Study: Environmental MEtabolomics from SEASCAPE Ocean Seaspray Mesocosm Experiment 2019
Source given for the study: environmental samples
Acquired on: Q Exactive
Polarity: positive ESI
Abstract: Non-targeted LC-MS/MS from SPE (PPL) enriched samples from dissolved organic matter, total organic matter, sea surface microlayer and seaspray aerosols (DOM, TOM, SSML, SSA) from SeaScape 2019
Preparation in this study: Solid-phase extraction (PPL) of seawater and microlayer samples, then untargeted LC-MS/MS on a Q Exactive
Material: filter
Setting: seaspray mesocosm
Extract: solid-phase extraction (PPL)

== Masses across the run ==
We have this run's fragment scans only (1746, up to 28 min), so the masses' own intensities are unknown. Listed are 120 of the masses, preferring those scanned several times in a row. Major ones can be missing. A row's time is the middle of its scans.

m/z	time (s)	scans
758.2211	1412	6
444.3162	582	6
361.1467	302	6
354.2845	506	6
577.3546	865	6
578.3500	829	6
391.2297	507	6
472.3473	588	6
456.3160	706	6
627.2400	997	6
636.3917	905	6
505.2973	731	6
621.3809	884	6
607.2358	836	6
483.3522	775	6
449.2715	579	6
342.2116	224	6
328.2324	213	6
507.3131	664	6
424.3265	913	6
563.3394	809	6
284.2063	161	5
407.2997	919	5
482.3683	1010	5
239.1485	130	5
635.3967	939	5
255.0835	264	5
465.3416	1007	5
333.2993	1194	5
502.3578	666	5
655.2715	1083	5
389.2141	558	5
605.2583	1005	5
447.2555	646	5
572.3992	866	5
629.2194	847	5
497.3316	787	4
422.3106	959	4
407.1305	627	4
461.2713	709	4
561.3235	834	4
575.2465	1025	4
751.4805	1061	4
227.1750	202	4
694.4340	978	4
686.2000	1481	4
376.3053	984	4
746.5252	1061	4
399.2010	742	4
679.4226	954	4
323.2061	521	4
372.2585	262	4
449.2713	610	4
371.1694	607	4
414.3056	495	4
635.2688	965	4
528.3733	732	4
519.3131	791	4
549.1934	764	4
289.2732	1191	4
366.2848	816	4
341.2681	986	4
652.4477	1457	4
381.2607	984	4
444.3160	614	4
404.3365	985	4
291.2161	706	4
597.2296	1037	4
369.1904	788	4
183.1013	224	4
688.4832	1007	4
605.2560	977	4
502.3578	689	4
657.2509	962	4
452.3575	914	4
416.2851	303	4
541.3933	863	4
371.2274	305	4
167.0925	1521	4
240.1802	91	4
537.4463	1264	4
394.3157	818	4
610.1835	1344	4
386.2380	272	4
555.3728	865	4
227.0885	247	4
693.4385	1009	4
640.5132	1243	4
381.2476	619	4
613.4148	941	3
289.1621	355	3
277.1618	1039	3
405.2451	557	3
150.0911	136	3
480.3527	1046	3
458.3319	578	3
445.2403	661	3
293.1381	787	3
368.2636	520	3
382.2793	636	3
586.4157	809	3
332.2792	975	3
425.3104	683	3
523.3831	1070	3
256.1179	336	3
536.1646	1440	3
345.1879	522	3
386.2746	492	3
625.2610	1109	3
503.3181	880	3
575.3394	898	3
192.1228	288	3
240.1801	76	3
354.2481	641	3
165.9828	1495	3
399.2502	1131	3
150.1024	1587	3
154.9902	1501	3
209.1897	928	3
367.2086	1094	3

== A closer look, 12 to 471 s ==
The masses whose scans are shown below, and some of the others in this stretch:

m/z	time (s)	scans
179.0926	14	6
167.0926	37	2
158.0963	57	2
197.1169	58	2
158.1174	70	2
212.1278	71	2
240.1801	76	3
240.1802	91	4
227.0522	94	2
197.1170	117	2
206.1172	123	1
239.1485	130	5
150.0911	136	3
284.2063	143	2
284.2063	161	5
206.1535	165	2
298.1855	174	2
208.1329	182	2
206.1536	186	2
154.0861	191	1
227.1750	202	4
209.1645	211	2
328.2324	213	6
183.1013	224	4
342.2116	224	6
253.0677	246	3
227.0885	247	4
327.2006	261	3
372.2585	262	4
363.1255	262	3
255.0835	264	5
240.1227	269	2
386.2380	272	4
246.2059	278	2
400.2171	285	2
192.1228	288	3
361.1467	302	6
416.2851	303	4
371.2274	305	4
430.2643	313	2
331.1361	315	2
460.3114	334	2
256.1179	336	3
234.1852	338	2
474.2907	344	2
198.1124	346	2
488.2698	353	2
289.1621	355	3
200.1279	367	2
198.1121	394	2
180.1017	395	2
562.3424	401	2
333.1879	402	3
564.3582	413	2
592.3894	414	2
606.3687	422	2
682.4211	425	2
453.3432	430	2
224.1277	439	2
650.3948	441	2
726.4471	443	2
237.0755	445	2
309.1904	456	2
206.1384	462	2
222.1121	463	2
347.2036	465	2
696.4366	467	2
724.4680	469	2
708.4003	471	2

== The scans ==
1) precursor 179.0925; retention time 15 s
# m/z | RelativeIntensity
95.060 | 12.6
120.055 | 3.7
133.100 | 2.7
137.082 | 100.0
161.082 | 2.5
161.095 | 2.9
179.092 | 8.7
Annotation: Ion formula C8H11N4O+; adduct and structure open. Estimated probability 1.00.
Assigned peaks:
- m/z 179.092 C8H11N4O+ precursor
- m/z 137.082 C6H9N4+ loss of C2H2O
- m/z 95.060 C5H7N2+ loss of C3H4N2O

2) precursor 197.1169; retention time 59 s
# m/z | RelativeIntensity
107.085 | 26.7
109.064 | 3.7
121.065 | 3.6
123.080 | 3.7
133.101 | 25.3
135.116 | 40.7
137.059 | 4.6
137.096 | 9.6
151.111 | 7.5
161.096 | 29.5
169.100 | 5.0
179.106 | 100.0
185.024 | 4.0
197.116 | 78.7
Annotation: [M+H]+ of Loliolide (C11H16O3); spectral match. CC1(C)CC(O)CC2(C)OC(=O)C=C12 A positional isomer or stereoisomer could give the same spectrum.
Assigned peaks:
- m/z 197.116 C11H17O3+ precursor
- m/z 179.106 C11H15O2+ loss of H2O
- m/z 161.096 C11H13O+ loss of 2 H2O
- m/z 151.111 C10H15O+ loss of CH2O2
- m/z 137.096 C9H13O+ loss of C2H4O2
- m/z 137.059 C8H9O2+ loss of C3H8O
- m/z 135.116 C10H15+ loss of CH2O3
- m/z 133.101 C10H13+ loss of CH2O2 + H2O
- m/z 123.080 C8H11O+ loss of C3H6O2
- m/z 121.065 C8H9O+ loss of C3H8O2
- m/z 109.064 C7H9O+ loss of C4H8O2
- m/z 107.085 C8H11+ loss of C3H6O3

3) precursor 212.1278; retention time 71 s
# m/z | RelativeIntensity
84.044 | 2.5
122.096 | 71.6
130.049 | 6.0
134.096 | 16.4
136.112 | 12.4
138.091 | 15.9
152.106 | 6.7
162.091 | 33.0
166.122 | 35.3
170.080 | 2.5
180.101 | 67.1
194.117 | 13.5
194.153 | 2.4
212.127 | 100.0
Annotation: C11H18NO3+; most likely C11H17NO3 as [M+H]+. No structure assigned. Estimated probability 0.96.
Assigned peaks:
- m/z 212.127 C11H18NO3+ precursor
- m/z 194.117 C11H16NO2+ loss of H2O
- m/z 180.101 C10H14NO2+ loss of CH4O
- m/z 166.122 C10H16NO+ loss of CH2O2
- m/z 162.091 C10H12NO+
- m/z 152.106 C9H14NO+ loss of C2H4O2
- m/z 138.091 C8H12NO+ loss of C3H6O2
- m/z 136.112 C9H14N+ loss of C2H4O3
- m/z 134.096 C9H12N+ loss of C2H6O3
- m/z 130.049 C5H8NO3+ loss of C6H10
- m/z 122.096 C8H12N+ loss of C3H6O3

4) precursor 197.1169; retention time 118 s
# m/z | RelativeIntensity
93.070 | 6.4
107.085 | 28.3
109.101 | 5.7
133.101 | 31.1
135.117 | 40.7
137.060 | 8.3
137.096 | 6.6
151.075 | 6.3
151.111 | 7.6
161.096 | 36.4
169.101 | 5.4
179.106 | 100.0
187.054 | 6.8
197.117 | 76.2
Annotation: Loliolide, C11H16O3, [M+H]+, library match (level 2). SMILES CC1(C)CC(O)CC2(C)OC(=O)C=C12.
Assigned peaks:
- m/z 197.117 C11H17O3+ precursor
- m/z 179.106 C11H15O2+ loss of H2O
- m/z 161.096 C11H13O+ loss of 2 H2O
- m/z 151.111 C10H15O+ loss of CH2O2
- m/z 151.075 C9H11O2+ loss of C2H6O
- m/z 137.096 C9H13O+ loss of C2H4O2
- m/z 137.060 C8H9O2+ loss of C3H8O
- m/z 135.117 C10H15+ loss of CH2O3
- m/z 133.101 C10H13+ loss of CH2O2 + H2O
- m/z 109.101 C8H13+ loss of C3H4O3
- m/z 107.085 C8H11+ loss of C3H6O3
- m/z 93.070 C7H9+

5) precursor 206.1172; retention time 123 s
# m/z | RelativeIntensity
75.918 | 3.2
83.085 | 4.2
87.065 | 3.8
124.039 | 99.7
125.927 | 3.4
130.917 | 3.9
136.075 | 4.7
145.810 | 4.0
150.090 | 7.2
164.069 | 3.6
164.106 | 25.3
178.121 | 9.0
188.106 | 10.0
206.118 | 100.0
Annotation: C12H16NO2+; most likely C12H15NO2 as [M+H]+. No structure assigned. Estimated probability 0.94.
Assigned peaks:
- m/z 206.118 C12H16NO2+ precursor
- m/z 188.106 C12H14NO+ loss of H2O
- m/z 178.121 C11H16NO+ loss of CO
- m/z 164.106 C10H14NO+ loss of C2H2O
- m/z 136.075 C8H10NO+ loss of C4H6O
- m/z 124.039 C6H6NO2+ loss of C6H10
- m/z 83.085 C6H11+

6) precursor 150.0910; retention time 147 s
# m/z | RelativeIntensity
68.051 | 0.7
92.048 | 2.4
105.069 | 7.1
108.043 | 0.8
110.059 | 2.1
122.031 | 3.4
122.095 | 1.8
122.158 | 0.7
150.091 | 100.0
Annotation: Ion formula C9H12NO+; adduct and structure open. Possibly formed in the source. Estimated probability 0.92.
Assigned peaks:
- m/z 150.091 C9H12NO+ precursor
- m/z 122.095 C8H12N+ loss of CO
- m/z 110.059 C6H8NO+ loss of C3H4
- m/z 108.043 C6H6NO+ loss of C3H6
- m/z 105.069 C8H9+ loss of CH3NO
- m/z 92.048 C6H6N+ loss of C3H6O

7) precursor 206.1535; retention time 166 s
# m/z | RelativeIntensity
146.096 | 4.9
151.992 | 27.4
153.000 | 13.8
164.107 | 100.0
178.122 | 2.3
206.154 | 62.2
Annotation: Ion formula C13H20NO+; adduct and structure open. Estimated probability 0.97.
Assigned peaks:
- m/z 206.154 C13H20NO+ precursor
- m/z 164.107 C10H14NO+ loss of C3H6
- m/z 146.096 C10H12N+ loss of C3H8O

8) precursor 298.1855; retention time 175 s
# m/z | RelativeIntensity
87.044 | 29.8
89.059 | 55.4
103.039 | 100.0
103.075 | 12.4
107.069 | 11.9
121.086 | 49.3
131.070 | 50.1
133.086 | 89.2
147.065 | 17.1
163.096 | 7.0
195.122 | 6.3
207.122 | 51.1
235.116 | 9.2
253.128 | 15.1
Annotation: C12H28NO7+; most likely C12H24O7 as [M+NH4]+. No structure assigned. Estimated probability 0.95. Class: Carboxylic acids and derivatives.
Assigned peaks:
- m/z 253.128 C10H21O7+ loss of C2H7N
- m/z 235.116 C10H19O6+
- m/z 207.122 C9H19O5+ loss of C3H9NO2
- m/z 195.122 C8H19O5+
- m/z 163.096 C7H15O4+
- m/z 147.065 C6H11O4+
- m/z 133.086 C6H13O3+
- m/z 131.070 C6H11O3+
- m/z 121.086 C5H13O3+
- m/z 107.069 C4H11O3+
- m/z 103.075 C5H11O2+
- m/z 103.039 C4H7O3+
- m/z 89.059 C4H9O2+
- m/z 87.044 C4H7O2+
Structure candidates for C12H24O7 [M+NH4]+, most likely first:
- CCOC(=O)COCCOCCOCCOCCO: 48%
- something else: 52%

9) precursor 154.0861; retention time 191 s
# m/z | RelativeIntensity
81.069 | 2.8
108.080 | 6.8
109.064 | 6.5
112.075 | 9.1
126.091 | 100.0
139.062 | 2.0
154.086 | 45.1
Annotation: Ion formula C8H12NO2+; adduct and structure open. Estimated probability 1.00.
Assigned peaks:
- m/z 154.086 C8H12NO2+ precursor
- m/z 126.091 C7H12NO+ loss of CO
- m/z 112.075 C6H10NO+ loss of C2H2O
- m/z 109.064 C7H9O+ loss of CH3NO
- m/z 108.080 C7H10N+ loss of CH2O2

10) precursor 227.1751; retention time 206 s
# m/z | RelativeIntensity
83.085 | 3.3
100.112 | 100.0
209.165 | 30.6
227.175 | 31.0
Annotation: Ion formula C12H23N2O2+; adduct and structure open. Estimated probability 1.00.
Assigned peaks:
- m/z 227.175 C12H23N2O2+ precursor
- m/z 209.165 C12H21N2O+ loss of H2O
- m/z 100.112 C6H14N+

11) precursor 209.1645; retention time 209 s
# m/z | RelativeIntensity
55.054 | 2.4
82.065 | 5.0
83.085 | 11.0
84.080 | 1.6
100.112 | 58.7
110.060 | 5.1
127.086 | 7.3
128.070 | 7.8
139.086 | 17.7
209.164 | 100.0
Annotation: Ion formula C12H21N2O+; adduct and structure open. Estimated probability 1.00.
Assigned peaks:
- m/z 209.164 C12H21N2O+ precursor
- m/z 139.086 C7H11N2O+ loss of C5H10
- m/z 127.086 C6H11N2O+ loss of C6H10
- m/z 110.060 C6H8NO+ loss of C6H13N
- m/z 100.112 C6H14N+
- m/z 83.085 C6H11+
- m/z 82.065 C5H8N+
- m/z 55.054 C4H7+

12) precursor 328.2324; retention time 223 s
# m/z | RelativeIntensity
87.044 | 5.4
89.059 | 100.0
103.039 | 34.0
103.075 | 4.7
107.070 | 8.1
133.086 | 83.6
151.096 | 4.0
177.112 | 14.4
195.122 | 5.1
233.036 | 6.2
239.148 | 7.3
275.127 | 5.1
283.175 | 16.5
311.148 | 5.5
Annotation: C14H34NO7+; most likely C14H30O7 as [M+NH4]+. No structure assigned. Estimated probability 0.92. Class: Organooxygen compounds.
Assigned peaks:
- m/z 283.175 C12H27O7+ loss of C2H7N
- m/z 239.148 C10H23O6+ loss of C4H11NO
- m/z 195.122 C8H19O5+
- m/z 177.112 C8H17O4+
- m/z 133.086 C6H13O3+
- m/z 107.070 C4H11O3+
- m/z 103.075 C5H11O2+
- m/z 103.039 C4H7O3+
- m/z 89.059 C4H9O2+
- m/z 87.044 C4H7O2+
Structure candidates for C14H30O7 [M+NH4]+, most likely first:
- CCOCCOCCOCCOCCOCCOCCO: 48%
- CCC(O)COCCOCCOCCOCCOCCO: 3%
- something else: 49%

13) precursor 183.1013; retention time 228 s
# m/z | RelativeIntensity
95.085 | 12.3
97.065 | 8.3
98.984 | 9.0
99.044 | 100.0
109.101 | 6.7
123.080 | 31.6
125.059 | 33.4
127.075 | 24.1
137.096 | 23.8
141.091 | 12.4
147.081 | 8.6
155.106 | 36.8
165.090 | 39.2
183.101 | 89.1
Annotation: Ion formula C10H15O3+; adduct and structure open. Estimated probability 1.00.
Assigned peaks:
- m/z 183.101 C10H15O3+ precursor
- m/z 165.090 C10H13O2+ loss of H2O
- m/z 155.106 C9H15O2+ loss of CO
- m/z 147.081 C10H11O+ loss of 2 H2O
- m/z 141.091 C8H13O2+ loss of C2H2O
- m/z 137.096 C9H13O+ loss of CH2O2
- m/z 127.075 C7H11O2+ loss of C3H4O
- m/z 125.059 C7H9O2+ loss of C3H6O
- m/z 123.080 C8H11O+ loss of C2H4O2
- m/z 109.101 C8H13+ loss of C2H2O3
- m/z 99.044 C5H7O2+ loss of C5H8O
- m/z 97.065 C6H9O+ loss of C4H6O2
- m/z 95.085 C7H11+ loss of C3H4O3

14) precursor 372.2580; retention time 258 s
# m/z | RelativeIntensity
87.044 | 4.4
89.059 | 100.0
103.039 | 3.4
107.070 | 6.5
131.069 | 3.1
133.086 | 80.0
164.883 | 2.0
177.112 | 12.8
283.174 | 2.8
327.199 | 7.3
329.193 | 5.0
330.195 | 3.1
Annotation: C16H38NO8+; most likely C16H34O8 as [M+NH4]+. No structure assigned. Estimated probability 0.97. Class: Organooxygen compounds.
Assigned peaks:
- m/z 177.112 C8H17O4+
- m/z 133.086 C6H13O3+
- m/z 107.070 C4H11O3+
- m/z 89.059 C4H9O2+
- m/z 87.044 C4H7O2+

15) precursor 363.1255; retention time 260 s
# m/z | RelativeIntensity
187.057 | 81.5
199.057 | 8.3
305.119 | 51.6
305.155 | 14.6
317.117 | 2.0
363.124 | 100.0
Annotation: C13H24NaO10+; most likely C13H24O10 as [M+Na]+. No structure assigned. Estimated probability 0.85.
Assigned peaks:
- m/z 363.124 C13H24NaO10+ precursor
- m/z 199.057 C7H12NaO5+
- m/z 187.057 C6H12NaO5+

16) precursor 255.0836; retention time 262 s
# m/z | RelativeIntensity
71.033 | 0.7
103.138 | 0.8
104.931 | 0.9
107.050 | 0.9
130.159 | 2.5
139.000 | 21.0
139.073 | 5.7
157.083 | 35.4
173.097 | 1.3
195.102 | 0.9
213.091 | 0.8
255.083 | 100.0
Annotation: C10H16NaO6+; most likely C10H16O6 as [M+Na]+. No structure assigned. Estimated probability 0.99.
Assigned peaks:
- m/z 255.083 C10H16NaO6+ precursor
- m/z 157.083 C6H14NaO3+ loss of C4H2O3
- m/z 139.073 C6H12NaO2+
- m/z 139.000 C4H4NaO4+
Structure candidates for C10H16O6 [M+Na]+, most likely first:
- 4-[2,2-bis(hydroxymethyl)butoxy]-4-oxobut-2-enoic acid, CCC(CO)(CO)COC(=O)C=CC(=O)O: 14%
- 4-[2-(2-hydroxypropoxy)propoxy]-4-oxobut-2-enoic acid, CC(O)COC(C)COC(=O)C=CC(=O)O: 7%
- COCC(C)(COC)OC(=O)C=CC(=O)O: 4%
- something else: 75%

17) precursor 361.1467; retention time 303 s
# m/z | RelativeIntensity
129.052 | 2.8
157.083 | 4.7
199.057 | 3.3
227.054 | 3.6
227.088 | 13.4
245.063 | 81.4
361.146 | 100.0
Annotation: C14H26NaO9+; most likely C14H26O9 as [M+Na]+. No structure assigned. Estimated probability 0.87.
Assigned peaks:
- m/z 361.146 C14H26NaO9+ precursor
- m/z 245.063 C8H14NaO7+
- m/z 227.088 C9H16NaO5+
- m/z 157.083 C6H14NaO3+

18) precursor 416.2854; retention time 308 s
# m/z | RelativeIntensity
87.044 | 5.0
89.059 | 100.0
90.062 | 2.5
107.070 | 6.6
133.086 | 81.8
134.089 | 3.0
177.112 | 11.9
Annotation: C18H42NO9+; most likely C18H38O9 as [M+NH4]+. No structure assigned. Estimated probability 0.83.
Assigned peaks:
- m/z 177.112 C8H17O4+
- m/z 133.086 C6H13O3+
- m/z 107.070 C4H11O3+
- m/z 89.059 C4H9O2+
- m/z 87.044 C4H7O2+
Structure candidates for C18H38O9 [M+NH4]+, most likely first:
- 3,6,9,12,15,18,21,24-octaoxahexacosan-1-ol, CCOCCOCCOCCOCCOCCOCCOCCOCCO: 41%
- something else: 59%

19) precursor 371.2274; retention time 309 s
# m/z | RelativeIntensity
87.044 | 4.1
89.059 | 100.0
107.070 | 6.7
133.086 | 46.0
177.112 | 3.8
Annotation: Likely Octaethylene glycol, OCCOCCOCCOCCOCCOCCOCCOCCO (C16H34O9, [M+H]+). Estimated probability 0.78. Class: Organooxygen compounds.
Assigned peaks:
- m/z 133.086 C6H13O3+ (*CCOCCOCCO)
- m/z 107.070 C4H11O3+ (*OCCOCCO)
- m/z 89.059 C4H9O2+ (*CCOCCO)
- m/z 87.044 C4H7O2+
Structure candidates for C16H34O9 [M+H]+, most likely first:
- Octaethylene glycol, OCCOCCOCCOCCOCCOCCOCCOCCO: 78%
- something else: 22%

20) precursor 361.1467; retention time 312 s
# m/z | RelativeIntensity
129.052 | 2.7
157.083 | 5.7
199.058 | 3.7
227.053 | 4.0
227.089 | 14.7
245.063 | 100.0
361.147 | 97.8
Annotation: C14H26NaO9+; most likely C14H26O9 as [M+Na]+. No structure assigned. Estimated probability 0.87.
Assigned peaks:
- m/z 361.147 C14H26NaO9+ precursor
- m/z 245.063 C8H14NaO7+
- m/z 227.089 C9H16NaO5+
- m/z 157.083 C6H14NaO3+

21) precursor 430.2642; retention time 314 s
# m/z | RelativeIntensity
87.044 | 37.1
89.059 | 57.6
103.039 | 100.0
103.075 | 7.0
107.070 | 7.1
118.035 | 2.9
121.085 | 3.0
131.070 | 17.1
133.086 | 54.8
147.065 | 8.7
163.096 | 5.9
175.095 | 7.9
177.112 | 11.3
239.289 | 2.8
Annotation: Tentatively CCOC(=O)COCCOCCOCCOCCOCCOCCOCCO (C18H36O10, [M+NH4]+). Estimated probability 0.70.
Assigned peaks:
- m/z 177.112 C8H17O4+
- m/z 175.095 C8H15O4+
- m/z 163.096 C7H15O4+
- m/z 147.065 C6H11O4+
- m/z 133.086 C6H13O3+
- m/z 131.070 C6H11O3+
- m/z 107.070 C4H11O3+
- m/z 103.075 C5H11O2+
- m/z 103.039 C4H7O3+
- m/z 89.059 C4H9O2+
- m/z 87.044 C4H7O2+
Structure candidates for C18H36O10 [M+NH4]+, most likely first:
- CCOC(=O)COCCOCCOCCOCCOCCOCCOCCO: 70%
- COC(=O)CCOCCOCCOCCOCCOCCOCCOCCO: 5%
- something else: 25%

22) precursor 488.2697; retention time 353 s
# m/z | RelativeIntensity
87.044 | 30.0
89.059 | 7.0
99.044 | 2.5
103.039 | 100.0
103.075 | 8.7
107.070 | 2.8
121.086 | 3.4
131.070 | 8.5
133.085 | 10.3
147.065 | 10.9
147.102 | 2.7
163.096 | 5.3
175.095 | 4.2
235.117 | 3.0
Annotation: C20H42NO12+; most likely C20H38O12 as [M+NH4]+. No structure assigned. Estimated probability 0.89.
Assigned peaks:
- m/z 175.095 C8H15O4+
- m/z 163.096 C7H15O4+
- m/z 147.065 C6H11O4+
- m/z 133.085 C6H13O3+
- m/z 131.070 C6H11O3+
- m/z 103.075 C5H11O2+
- m/z 103.039 C4H7O3+
- m/z 89.059 C4H9O2+
- m/z 87.044 C4H7O2+
Structure candidates for C20H38O12 [M+NH4]+, most likely first:
- CCOC(=O)COCCOCCOCCOCCOCCOCCOCCOCC(=O)O (in silico): 15%
- COC(=O)CCOCCOCCOCCOCCOCCOCCOCCOCC(=O)O: 13%
- COC(=O)COCCOCCOCCOCCOCCOCCOCCOCC(=O)OC: 4%
- CC(=O)OCCOCCOCCOCCOCCOCCOCCOCCOCC(=O)O: 3%
- something else: 65%

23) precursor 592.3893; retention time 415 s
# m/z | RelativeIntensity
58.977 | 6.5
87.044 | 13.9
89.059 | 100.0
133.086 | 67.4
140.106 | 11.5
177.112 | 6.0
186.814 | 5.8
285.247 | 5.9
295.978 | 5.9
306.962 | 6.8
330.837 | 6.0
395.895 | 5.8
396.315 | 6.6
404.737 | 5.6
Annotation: C26H58NO13+; most likely C26H54O13 as [M+NH4]+. No structure assigned. A better scan would help confirm this. Estimated probability 0.72.
Assigned peaks:
- m/z 177.112 C8H17O4+
- m/z 133.086 C6H13O3+
- m/z 89.059 C4H9O2+
- m/z 87.044 C4H7O2+

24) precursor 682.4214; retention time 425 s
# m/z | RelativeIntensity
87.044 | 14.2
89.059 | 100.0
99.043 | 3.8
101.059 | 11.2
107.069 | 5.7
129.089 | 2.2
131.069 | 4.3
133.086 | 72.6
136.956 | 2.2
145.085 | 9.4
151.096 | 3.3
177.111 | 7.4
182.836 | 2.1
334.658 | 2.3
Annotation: C29H64NO16+; most likely C29H60O16 as [M+NH4]+. No structure assigned. Estimated probability 0.79.
Assigned peaks:
- m/z 177.111 C8H17O4+
- m/z 145.085 C7H13O3+
- m/z 133.086 C6H13O3+
- m/z 131.069 C6H11O3+
- m/z 107.069 C4H11O3+
- m/z 101.059 C5H9O2+
- m/z 89.059 C4H9O2+
- m/z 87.044 C4H7O2+
Structure candidates for C29H60O16 [M+NH4]+, most likely first:
- OCCOCCOCCOCCOCCOCCOCCOCC(O)COCCOCCOCCOCCOCCOCCO (in silico): 9%
- COC(O)COCCOCCOCCOCCOCCOCCOCCOCCOCCOCCOCCOCCOCCO: 5%
- OCCOCCOCCOCCOCCOCCOCC(O)CC(O)COCCOCCOCCOCCOCCOCCO (in silico): 3%
- something else: 83%

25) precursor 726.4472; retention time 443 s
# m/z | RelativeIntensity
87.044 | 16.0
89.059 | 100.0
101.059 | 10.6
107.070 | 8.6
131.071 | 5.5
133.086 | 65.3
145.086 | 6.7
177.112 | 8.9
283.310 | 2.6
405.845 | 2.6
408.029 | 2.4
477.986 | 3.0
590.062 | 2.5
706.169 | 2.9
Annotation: C31H68NO17+; most likely C31H64O17 as [M+NH4]+. No structure assigned. Estimated probability 0.79.
Assigned peaks:
- m/z 177.112 C8H17O4+
- m/z 145.086 C7H13O3+
- m/z 133.086 C6H13O3+
- m/z 131.071 C6H11O3+
- m/z 107.070 C4H11O3+
- m/z 101.059 C5H9O2+
- m/z 89.059 C4H9O2+
- m/z 87.044 C4H7O2+
Structure candidates for C31H64O17 [M+NH4]+, most likely first:
- OCCOCCOCCOCCOCCOCCOCCOCC(O)COCCOCCOCCOCCOCCOCCOCCO (in silico): 7%
- OCCOCCOCCOCCOCCOCCOCCOCCOCC(O)COCCOCCOCCOCCOCCOCCO (in silico): 3%
- something else: 90%

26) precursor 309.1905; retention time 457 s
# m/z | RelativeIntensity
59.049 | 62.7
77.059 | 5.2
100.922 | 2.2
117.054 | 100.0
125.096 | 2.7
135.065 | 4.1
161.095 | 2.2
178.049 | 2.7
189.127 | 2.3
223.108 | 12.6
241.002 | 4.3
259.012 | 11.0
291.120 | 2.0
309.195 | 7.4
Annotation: C14H29O7+; most likely C14H28O7 as [M+H]+. No structure assigned. Estimated probability 0.72.
Assigned peaks:
- m/z 135.065 C5H11O4+
- m/z 117.054 C5H9O3+
- m/z 77.059 C3H9O2+
- m/z 59.049 C3H7O+
Structure candidates for C14H28O7 [M+H]+, most likely first:
- CC(CO)OCC(C)OCC(C)OCC(C)OCC(=O)O: 15%
- CC(O)COC(C)COC(C)COC(C)COC(=O)CO (in silico): 3%
- something else: 82%

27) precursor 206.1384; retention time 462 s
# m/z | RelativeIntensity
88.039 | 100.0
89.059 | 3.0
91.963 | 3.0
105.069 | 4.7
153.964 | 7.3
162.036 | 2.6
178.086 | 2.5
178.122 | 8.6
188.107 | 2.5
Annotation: C9H20NO4+; most likely C9H19NO4 as [M+H]+. No structure assigned. Estimated probability 0.83.
Assigned peaks:
- m/z 105.069 C8H9+
- m/z 88.039 C3H6NO2+

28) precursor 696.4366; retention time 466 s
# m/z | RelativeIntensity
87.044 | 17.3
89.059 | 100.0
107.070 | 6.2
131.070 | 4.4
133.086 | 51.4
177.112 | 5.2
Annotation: Likely HO-PEG15-OH, OCCOCCOCCOCCOCCOCCOCCOCCOCCOCCOCCOCCOCCOCCOCCO (C30H62O16, [M+NH4]+). Estimated probability 0.89. Class: Organooxygen compounds.
Assigned peaks:
- m/z 177.112 C8H17O4+ (*CCOCCOCCOCCO)
- m/z 133.086 C6H13O3+ (*CCOCCOCCO)
- m/z 131.070 C6H11O3+
- m/z 107.070 C4H11O3+ (*OCCOCCO)
- m/z 89.059 C4H9O2+ (*CCOCCO)
- m/z 87.044 C4H7O2+
Structure candidates for C30H62O16 [M+NH4]+, most likely first:
- HO-PEG15-OH, OCCOCCOCCOCCOCCOCCOCCOCCOCCOCCOCCOCCOCCOCCOCCO: 89%
- something else: 11%

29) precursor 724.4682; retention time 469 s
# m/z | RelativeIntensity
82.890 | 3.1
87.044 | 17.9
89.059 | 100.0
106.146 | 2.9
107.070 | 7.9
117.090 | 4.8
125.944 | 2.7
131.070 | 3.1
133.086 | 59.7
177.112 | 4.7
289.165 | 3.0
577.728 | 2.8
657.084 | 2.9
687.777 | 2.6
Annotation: Best ion formula, uncertain: C32H70NO16+. Estimated probability 0.59.
Assigned peaks:
- m/z 177.112 C8H17O4+
- m/z 133.086 C6H13O3+
- m/z 117.090 C6H13O2+
- m/z 107.070 C4H11O3+
- m/z 89.059 C4H9O2+
- m/z 87.044 C4H7O2+
Structure candidates for C32H66O16 [M+NH4]+, most likely first:
- OCCOCCOCCOCCOCCOCCOCCOCCCCOCCOCCOCCOCCOCCOCCOCCO (in silico): 11%
- CCOCCOCCOCCOCCOCCOCCOCCOCCOCCOCCOCCOCCOCCOCCOCCO: 4%
- something else: 85%

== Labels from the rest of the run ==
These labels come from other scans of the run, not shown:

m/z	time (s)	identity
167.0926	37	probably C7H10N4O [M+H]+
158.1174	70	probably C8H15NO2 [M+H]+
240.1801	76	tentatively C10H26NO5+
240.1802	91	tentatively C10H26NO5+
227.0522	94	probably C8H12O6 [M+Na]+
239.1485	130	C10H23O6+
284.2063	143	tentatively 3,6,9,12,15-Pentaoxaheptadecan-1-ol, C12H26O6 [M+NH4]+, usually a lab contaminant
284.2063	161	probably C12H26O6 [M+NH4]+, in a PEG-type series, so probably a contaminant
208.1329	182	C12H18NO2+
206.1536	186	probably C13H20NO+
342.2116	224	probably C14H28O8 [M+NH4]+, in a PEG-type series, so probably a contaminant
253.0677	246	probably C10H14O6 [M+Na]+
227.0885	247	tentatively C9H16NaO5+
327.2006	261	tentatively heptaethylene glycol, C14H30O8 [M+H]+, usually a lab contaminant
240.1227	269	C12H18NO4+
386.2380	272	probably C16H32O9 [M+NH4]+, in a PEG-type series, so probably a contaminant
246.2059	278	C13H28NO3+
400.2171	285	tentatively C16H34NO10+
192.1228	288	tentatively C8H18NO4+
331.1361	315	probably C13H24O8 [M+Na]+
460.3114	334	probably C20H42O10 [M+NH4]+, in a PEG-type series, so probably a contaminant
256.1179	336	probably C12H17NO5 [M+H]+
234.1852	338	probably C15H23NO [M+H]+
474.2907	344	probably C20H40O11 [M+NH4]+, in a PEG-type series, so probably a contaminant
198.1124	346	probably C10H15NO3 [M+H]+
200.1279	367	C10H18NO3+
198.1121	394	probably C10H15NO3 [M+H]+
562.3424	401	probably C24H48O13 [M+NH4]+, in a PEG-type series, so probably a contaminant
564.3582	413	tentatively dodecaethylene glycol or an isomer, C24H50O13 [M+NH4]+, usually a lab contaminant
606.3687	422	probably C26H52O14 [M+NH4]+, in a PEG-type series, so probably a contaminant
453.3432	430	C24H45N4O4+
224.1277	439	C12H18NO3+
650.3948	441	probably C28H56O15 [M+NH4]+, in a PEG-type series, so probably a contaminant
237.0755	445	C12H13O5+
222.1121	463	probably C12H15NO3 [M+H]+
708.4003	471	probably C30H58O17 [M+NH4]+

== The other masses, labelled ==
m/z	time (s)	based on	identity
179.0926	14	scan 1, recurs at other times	C8H11N4O+ (perhaps background, or a peak's tail)
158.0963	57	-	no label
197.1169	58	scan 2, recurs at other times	putatively Loliolide, C11H16O3 [M+H]+ (perhaps background, or a peak's tail)
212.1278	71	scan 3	probably C11H17NO3 [M+H]+
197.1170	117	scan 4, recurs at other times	putatively Loliolide, C11H16O3 [M+H]+ (perhaps background, or a peak's tail)
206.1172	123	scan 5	probably C12H15NO2 [M+H]+
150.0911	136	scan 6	probably C9H12NO+
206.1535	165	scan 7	C13H20NO+
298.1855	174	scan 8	probably C12H24O7 [M+NH4]+, in a PEG-type series, so probably a contaminant
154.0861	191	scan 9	C8H12NO2+
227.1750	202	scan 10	C12H23N2O2+
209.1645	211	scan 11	C12H21N2O+
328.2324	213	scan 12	probably C14H30O7 [M+NH4]+, in a PEG-type series, so probably a contaminant
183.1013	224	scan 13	C10H15O3+
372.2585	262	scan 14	probably C16H34O8 [M+NH4]+, in a PEG-type series, so probably a contaminant
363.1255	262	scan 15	probably C13H24O10 [M+Na]+
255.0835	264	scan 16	probably C10H16O6 [M+Na]+
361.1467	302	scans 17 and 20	probably C14H26O9 [M+Na]+
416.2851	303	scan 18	probably C18H38O9 [M+NH4]+, in a PEG-type series, so probably a contaminant
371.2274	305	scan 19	likely Octaethylene glycol, C16H34O9 [M+H]+, usually a lab contaminant
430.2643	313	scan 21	tentatively CCOC(=O)COCCOCCOCCOCCOCCOCCOCCO, C18H36O10 [M+NH4]+, usually a lab contaminant
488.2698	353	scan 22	probably C20H38O12 [M+NH4]+
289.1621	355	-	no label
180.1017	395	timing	probably [M+H-H2O]+ of the molecule that gives 198.1121 (C10H15NO3)
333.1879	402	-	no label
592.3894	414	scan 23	probably C26H54O13 [M+NH4]+
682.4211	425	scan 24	probably C29H60O16 [M+NH4]+, in a PEG-type series, so probably a contaminant
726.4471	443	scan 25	probably C31H64O17 [M+NH4]+, in a PEG-type series, so probably a contaminant
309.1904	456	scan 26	probably C14H28O7 [M+H]+
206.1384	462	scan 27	probably C9H19NO4 [M+H]+
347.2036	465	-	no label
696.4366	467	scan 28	likely HO-PEG15-OH, C30H62O16 [M+NH4]+, usually a lab contaminant
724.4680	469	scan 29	tentatively C32H70NO16+

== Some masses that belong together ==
- At 394 s, 2 masses probably come from one molecule, C10H15NO3: 198.1121 [M+H]+ and 180.1017 [M+H-H2O]+.